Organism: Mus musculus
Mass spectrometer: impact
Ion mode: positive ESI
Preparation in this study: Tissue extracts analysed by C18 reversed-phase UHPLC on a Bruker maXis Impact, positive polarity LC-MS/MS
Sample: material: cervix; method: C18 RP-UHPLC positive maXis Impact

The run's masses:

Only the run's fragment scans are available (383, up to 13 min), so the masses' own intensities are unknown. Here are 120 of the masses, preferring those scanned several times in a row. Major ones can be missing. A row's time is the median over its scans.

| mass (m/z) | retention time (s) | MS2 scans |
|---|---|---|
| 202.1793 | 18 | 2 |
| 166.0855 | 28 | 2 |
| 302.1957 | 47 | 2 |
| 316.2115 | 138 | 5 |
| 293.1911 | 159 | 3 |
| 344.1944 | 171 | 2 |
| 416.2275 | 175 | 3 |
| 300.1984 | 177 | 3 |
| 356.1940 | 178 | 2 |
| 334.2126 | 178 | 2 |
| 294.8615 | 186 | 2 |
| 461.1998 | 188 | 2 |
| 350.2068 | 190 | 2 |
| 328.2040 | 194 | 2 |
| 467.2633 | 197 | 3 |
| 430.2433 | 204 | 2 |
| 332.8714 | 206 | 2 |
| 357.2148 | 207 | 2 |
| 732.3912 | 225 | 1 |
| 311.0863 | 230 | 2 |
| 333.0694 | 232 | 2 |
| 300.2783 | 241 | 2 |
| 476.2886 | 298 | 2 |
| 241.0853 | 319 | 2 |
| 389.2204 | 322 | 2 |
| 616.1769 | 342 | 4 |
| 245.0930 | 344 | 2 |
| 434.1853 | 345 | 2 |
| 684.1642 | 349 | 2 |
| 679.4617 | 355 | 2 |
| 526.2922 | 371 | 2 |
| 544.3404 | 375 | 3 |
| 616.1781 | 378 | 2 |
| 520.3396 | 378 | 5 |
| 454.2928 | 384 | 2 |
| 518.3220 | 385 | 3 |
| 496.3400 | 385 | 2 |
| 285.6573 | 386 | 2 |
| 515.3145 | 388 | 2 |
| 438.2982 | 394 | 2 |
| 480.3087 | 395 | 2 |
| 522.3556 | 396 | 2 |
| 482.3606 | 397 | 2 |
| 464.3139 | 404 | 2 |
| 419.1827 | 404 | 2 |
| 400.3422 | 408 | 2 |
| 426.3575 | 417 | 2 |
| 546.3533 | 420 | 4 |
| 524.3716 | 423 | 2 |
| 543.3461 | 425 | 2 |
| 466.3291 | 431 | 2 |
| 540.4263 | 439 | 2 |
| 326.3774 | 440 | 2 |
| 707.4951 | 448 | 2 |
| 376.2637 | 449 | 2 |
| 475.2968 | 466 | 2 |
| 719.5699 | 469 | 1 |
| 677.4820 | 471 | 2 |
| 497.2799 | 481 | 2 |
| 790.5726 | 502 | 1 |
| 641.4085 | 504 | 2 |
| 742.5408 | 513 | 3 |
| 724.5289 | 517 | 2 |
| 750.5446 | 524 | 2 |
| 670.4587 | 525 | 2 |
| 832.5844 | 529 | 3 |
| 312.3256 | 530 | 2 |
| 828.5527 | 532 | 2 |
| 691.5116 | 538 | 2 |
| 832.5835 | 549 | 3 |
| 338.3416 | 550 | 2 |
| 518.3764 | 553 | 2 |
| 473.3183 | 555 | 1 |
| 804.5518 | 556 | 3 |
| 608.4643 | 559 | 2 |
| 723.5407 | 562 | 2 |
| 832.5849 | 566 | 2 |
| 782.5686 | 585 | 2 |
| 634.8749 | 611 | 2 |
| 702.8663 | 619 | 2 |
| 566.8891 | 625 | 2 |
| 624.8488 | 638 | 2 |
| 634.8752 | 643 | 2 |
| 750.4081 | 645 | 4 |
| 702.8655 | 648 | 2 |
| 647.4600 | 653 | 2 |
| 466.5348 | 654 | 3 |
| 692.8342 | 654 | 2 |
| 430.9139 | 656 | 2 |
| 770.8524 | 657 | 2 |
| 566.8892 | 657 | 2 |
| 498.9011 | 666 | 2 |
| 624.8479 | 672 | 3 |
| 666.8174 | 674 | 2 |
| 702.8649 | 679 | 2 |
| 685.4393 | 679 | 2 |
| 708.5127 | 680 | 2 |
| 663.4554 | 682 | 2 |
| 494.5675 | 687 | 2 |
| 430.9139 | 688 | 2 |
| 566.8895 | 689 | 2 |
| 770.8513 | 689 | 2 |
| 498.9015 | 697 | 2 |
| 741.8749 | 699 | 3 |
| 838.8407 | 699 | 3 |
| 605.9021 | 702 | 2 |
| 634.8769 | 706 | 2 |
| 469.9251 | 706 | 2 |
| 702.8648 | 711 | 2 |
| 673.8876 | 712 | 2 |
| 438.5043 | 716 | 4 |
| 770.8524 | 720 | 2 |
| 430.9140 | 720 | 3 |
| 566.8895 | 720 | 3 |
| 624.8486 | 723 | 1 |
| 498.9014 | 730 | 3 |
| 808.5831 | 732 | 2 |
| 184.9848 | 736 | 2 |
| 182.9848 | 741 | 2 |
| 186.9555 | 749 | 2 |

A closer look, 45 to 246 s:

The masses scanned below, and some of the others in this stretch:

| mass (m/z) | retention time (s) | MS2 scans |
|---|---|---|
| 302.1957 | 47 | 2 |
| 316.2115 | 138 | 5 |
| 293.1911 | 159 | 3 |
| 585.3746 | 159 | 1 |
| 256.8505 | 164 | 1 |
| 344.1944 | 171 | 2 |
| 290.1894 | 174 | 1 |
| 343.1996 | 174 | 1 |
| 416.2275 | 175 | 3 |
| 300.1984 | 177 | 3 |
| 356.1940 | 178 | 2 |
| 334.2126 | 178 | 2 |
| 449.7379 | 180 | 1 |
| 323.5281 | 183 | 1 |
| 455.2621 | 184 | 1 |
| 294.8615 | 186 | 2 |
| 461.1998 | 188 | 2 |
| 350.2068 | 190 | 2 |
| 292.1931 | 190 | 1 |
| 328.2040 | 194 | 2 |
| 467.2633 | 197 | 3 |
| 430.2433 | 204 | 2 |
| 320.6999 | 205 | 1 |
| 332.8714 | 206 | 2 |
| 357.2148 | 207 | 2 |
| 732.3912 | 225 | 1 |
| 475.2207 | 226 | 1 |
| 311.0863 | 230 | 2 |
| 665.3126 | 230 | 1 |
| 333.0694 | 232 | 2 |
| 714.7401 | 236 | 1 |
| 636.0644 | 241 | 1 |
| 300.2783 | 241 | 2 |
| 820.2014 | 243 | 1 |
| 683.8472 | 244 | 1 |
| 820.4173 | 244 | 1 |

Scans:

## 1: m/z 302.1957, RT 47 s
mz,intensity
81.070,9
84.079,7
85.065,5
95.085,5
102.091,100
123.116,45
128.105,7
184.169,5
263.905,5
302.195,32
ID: Tentatively CC1(C)CC(OC(=O)CCC(=O)O)CC(C)(C)N1CCO (C15H27NO5, [M+H]+).
Peak formulas, by exact mass: m/z 81.070 C6H9+ | m/z 85.065 C5H9O+ | m/z 95.085 C7H11+ | m/z 102.091 C5H12NO+ | m/z 123.116 C9H15+ | m/z 184.169 C11H22NO+ | m/z 302.195 precursor
Structure candidates for C15H27NO5 [M+H]+, most likely first: CC1(C)CC(OC(=O)CCC(=O)O)CC(C)(C)N1CCO 65% | CC1(C)CC(O)CC(C)(C)N1CCOC(=O)CCC(=O)O 5% | CCON1C(C)(C)CC(OC(=O)CCC(=O)O)CC1(C)C 4% | CC(O)N1C(C)(C)CC(OC(=O)CCC(=O)O)CC1(C)C 3% | none of these 23%

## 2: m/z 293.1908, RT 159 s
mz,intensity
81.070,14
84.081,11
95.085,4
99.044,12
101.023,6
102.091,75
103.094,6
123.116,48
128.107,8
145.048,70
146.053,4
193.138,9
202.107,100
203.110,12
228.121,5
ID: Fragments with one fitting formula: 128.107 C7H14NO+, 123.116 C9H15+, 84.081 C5H10N+, 81.070 C6H9+.

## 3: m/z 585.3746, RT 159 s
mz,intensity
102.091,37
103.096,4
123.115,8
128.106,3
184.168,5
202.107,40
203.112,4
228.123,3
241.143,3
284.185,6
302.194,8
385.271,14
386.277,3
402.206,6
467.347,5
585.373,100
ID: Ion C30H53N2O9+, likely [M+H]+ of C30H52N2O9; structure open.
Peak formulas, by exact mass: m/z 102.091 C5H12NO+ | m/z 128.106 C7H14NO+ | m/z 184.168 C11H22NO+ | m/z 202.107 C9H16NO4+ | m/z 228.123 C11H18NO4+ | m/z 241.143 C13H21O4+ | m/z 284.185 C15H26NO4+ | m/z 302.194 C15H28NO5+ | m/z 467.347 C26H47N2O5+ | m/z 585.373 precursor

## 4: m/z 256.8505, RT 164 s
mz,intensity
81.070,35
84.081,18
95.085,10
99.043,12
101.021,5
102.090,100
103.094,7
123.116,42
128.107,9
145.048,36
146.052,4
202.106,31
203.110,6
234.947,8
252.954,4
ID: No confident match or formula.

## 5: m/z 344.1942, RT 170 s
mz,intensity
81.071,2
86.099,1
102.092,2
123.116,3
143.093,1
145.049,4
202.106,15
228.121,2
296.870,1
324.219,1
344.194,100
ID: Tentative composition C17H27N3NaO3+. This ion alone may not settle the call.
Peak formulas, by exact mass: m/z 81.071 C6H9+ | m/z 102.092 C5H12NO+ | m/z 123.116 C9H15+ | m/z 202.106 C10H15N2NaO+• | m/z 344.194 precursor

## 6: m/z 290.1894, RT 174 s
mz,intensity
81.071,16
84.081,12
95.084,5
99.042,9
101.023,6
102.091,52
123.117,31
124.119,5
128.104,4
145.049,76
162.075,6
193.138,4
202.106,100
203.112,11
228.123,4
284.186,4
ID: Fragments with one fitting formula: 123.117 C9H15+, 102.091 C5H12NO+, 84.081 C5H10N+, 81.071 C6H9+.

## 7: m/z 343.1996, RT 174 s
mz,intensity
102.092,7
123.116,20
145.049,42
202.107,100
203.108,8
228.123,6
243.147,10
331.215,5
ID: Fragments with one fitting formula: 123.116 C9H15+, 102.092 C5H12NO+.

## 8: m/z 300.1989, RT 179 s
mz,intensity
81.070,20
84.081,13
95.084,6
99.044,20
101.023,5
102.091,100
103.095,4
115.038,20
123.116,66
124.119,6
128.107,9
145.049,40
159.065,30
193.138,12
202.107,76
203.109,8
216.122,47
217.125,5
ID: Likely magnesium adduct ion: MgC12H31NO4Na+.

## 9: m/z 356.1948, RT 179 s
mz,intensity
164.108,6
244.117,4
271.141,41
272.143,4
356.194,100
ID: Ion C18H27N3NaO3+, likely [M+Na]+ of C18H27N3O3; structure open. This ion alone may not settle the call.
Peak formulas, by exact mass: m/z 244.117 C12H17N2NaO2+• | m/z 271.141 C14H20N2NaO2+ (loss of C4H7NO) | m/z 356.194 precursor

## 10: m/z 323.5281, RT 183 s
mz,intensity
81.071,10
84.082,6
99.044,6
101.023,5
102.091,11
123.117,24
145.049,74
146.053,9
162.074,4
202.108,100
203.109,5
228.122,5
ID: Fragments with one fitting formula: 123.117 C9H15+, 102.091 C5H12NO+, 101.023 C4H5O3+.

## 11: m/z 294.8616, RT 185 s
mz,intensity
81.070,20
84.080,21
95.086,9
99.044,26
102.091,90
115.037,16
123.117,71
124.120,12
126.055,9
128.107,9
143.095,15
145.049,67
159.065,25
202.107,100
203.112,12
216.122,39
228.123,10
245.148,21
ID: Fragments with one fitting formula: 84.080 C5H10N+, 81.070 C6H9+.

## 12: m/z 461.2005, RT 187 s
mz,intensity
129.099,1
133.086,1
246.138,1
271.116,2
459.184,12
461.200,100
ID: Candidate ion formulas, none certain: C19H34NaO11+ 0.17. Fragments with one fitting formula: 133.086 C6H13O3+.

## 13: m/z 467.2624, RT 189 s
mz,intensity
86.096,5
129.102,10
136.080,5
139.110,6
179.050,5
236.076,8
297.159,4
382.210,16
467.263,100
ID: Tentative composition C24H36N4NaO4+. A better scan would help confirm this.
Peak formulas, by exact mass: m/z 86.096 C5H12N+ | m/z 129.102 C6H13N2O+ | m/z 139.110 C7H16NaO+ | m/z 236.076 C9H13N2NaO4+• | m/z 297.159 C18H21N2O2+ | m/z 467.263 precursor
Structure candidates for C24H36N4O4 [M+Na]+, most likely first: CC(C)NC(=O)N1CCC(CC(=O)O)C(CCN2CC3CC(C2)c2cccc(=O)n2C3)C1 9% | CCCNC(=O)N(C)CC1Oc2ncc(C3=CCCC3)cc2C(=O)N(C(C)CO)CC1C 4% | none of these 87%

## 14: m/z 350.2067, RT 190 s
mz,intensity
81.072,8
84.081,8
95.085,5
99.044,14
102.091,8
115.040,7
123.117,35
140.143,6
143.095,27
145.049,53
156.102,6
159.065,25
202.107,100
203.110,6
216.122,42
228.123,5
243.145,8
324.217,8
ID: Ion C18H28N3O4+, likely [M+H]+ of C18H27N3O4; structure open. A better scan would help confirm this.
Peak formulas, by exact mass: m/z 84.081 C5H10N+ | m/z 95.085 C7H11+ | m/z 99.044 C5H7O2+ | m/z 102.091 C5H12NO+ | m/z 123.117 C9H15+ | m/z 140.143 C9H18N+ | m/z 145.049 C6H9O4+ | m/z 156.102 C8H14NO2+ | m/z 159.065 C7H11O4+ | m/z 202.107 C9H16NO4+ | m/z 216.122 C10H18NO4+ | m/z 228.123 C11H18NO4+
Structure candidates for C18H27N3O4 [M+H]+, most likely first: Leu-Ala-Phe, CC(C)CC(N)C(=O)NC(C)C(=O)NC(Cc1ccccc1)C(=O)O 6% | Phe-Ala-Ile, CCC(C)C(NC(=O)C(C)NC(=O)C(N)Cc1ccccc1)C(=O)O 6% | Phe-Ile-Ala, CCC(C)C(NC(=O)C(N)Cc1ccccc1)C(=O)NC(C)C(=O)O 4% | Ala-Phe-Leu, CC(C)CC(NC(=O)C(Cc1ccccc1)NC(=O)C(C)N)C(=O)O 4% | Phe-Leu-Ala, CC(C)CC(NC(=O)C(N)Cc1ccccc1)C(=O)NC(C)C(=O)O 4% | none of these 76%

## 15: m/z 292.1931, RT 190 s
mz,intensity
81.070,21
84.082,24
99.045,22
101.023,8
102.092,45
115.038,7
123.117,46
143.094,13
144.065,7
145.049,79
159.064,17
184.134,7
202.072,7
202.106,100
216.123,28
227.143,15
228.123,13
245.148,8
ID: Fragments with one fitting formula: 102.092 C5H12NO+, 99.045 C5H7O2+, 81.070 C6H9+.

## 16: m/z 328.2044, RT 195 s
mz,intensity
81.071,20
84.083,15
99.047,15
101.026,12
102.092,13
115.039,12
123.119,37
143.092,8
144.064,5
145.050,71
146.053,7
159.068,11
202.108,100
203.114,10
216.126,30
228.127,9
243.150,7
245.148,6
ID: Fragments with one fitting formula: 143.092 C5H11N4O+, 115.039 C5H7O3+.

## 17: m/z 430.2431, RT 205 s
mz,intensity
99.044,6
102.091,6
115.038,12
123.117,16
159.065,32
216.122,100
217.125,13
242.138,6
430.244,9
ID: [M+H]+ of C21H35NO8, probably COC(=O)CCC(=O)OCCN1C(C)(C)CC(OC(=O)CCC(=O)OC)CC1(C)C. Likely class: Carboxylic acids and derivatives.
Peak formulas, by exact mass: m/z 99.044 C5H7O2+ | m/z 102.091 C5H12NO+ | m/z 115.038 C5H7O3+ | m/z 123.117 C9H15+ | m/z 159.065 C7H11O4+ | m/z 216.122 C10H18NO4+ | m/z 242.138 C12H20NO4+ | m/z 430.244 precursor
Structure candidates for C21H35NO8 [M+H]+, most likely first: COC(=O)CCC(=O)OCCN1C(C)(C)CC(OC(=O)CCC(=O)OC)CC1(C)C 78% | none of these 22%

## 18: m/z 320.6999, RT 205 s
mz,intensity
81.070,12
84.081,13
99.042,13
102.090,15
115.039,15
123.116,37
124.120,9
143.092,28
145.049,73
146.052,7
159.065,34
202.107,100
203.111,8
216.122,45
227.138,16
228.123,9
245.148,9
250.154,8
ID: Fragments with one fitting formula: 115.039 C5H7O3+, 84.081 C5H10N+, 81.070 C6H9+.

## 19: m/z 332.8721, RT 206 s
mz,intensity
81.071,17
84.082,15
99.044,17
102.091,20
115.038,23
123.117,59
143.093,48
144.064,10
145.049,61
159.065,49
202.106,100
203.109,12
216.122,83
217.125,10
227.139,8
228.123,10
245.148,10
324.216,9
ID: Fragments with one fitting formula: 123.117 C9H15+, 115.038 C5H7O3+, 102.091 C5H12NO+.

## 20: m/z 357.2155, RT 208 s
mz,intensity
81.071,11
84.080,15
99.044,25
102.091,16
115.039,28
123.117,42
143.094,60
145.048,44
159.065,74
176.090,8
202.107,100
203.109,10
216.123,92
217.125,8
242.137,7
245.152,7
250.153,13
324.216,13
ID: Likely magnesium adduct ion: MgC17H34N2O2Cl+.

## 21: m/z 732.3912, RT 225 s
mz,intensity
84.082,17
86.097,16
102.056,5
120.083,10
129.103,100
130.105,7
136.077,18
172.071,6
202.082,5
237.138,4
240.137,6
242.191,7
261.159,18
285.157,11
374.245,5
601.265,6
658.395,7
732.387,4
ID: Fragments with one fitting formula: 172.071 C6H10N3O3+, 86.097 C5H12N+.

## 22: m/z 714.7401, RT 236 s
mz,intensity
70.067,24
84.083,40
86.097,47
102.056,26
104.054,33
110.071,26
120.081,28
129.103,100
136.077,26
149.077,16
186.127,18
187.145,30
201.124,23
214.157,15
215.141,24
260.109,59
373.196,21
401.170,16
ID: Fragments with one fitting formula: 129.103 C6H13N2O+, 120.081 C8H10N+.

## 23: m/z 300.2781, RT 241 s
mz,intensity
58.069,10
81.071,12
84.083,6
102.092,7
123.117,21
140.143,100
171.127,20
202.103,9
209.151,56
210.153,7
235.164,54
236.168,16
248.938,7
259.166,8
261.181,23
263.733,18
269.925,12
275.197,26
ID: Not annotated.

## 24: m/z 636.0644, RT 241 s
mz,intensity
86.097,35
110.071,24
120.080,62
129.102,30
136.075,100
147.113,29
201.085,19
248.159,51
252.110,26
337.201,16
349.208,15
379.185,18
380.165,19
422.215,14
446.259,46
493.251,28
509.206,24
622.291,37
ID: Fragments with one fitting formula: 147.113 C6H15N2O2+, 120.080 C8H10N+, 86.097 C5H12N+.

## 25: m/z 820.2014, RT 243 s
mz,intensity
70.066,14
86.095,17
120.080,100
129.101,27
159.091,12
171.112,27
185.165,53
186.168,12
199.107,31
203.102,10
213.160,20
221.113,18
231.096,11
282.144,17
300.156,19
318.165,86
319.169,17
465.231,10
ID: Fragments with one fitting formula: 159.091 C10H11N2+, 120.080 C8H10N+.

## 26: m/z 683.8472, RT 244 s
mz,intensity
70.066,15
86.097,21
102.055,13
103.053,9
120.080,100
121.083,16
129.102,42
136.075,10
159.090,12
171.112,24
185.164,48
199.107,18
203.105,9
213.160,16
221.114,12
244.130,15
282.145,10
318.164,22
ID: Fragments with one fitting formula: 159.090 C10H11N2+, 120.080 C8H10N+, 103.053 C8H7+, 102.055 C4H8NO2+, 70.066 C4H8N+.

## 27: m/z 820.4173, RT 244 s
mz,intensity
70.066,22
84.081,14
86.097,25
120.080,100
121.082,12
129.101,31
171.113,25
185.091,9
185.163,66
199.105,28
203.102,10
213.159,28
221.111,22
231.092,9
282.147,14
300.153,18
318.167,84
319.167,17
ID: Fragments with one fitting formula: 120.080 C8H10N+, 86.097 C5H12N+, 84.081 C5H10N+, 70.066 C4H8N+.

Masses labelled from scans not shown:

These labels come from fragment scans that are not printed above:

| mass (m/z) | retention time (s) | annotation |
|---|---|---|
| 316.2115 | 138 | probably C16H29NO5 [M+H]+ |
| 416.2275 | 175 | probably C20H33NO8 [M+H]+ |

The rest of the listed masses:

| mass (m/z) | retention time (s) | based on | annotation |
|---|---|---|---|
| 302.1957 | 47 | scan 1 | tentatively CC1(C)CC(OC(=O)CCC(=O)O)CC(C)(C)N1CCO, C15H27NO5 [M+H]+, usually a lab contaminant |
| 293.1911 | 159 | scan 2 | no label |
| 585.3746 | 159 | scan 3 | probably C30H52N2O9 [M+H]+ |
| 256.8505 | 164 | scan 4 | no label |
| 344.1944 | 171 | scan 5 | tentatively C17H27N3NaO3+ |
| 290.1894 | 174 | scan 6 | no label |
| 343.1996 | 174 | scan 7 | no label |
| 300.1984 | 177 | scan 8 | probably a magnesium adduct ion |
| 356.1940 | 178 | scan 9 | probably C18H27N3O3 [M+Na]+ |
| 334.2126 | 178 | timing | probably [M+H]+ of the molecule that gives 356.1940 (C18H27N3O3) |
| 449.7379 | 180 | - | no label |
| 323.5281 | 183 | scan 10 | no label |
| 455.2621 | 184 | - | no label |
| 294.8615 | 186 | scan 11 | no label |
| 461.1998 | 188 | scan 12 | no label |
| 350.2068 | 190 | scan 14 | probably C18H27N3O4 [M+H]+ |
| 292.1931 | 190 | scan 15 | no label |
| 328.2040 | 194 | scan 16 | no label |
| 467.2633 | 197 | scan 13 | tentatively C24H36N4NaO4+ |
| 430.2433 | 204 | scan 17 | likely COC(=O)CCC(=O)OCCN1C(C)(C)CC(OC(=O)CCC(=O)OC)CC1(C)C, C21H35NO8 [M+H]+, usually a lab contaminant |
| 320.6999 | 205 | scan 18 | no label |
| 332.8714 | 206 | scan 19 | no label |
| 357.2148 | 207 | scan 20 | probably a magnesium adduct ion |
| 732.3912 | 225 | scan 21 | no label |
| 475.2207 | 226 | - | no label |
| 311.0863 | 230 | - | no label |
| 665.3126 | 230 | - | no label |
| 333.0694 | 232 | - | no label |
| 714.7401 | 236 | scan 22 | no label |
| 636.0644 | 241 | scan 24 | no label |
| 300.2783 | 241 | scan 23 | no label |
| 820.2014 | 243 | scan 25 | no label |
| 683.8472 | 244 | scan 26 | no label |
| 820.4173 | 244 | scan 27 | no label |

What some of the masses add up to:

- At 178 s, 2 masses probably come from one molecule, C18H27N3O3: 356.1940 [M+Na]+ and 334.2126 [M+H]+.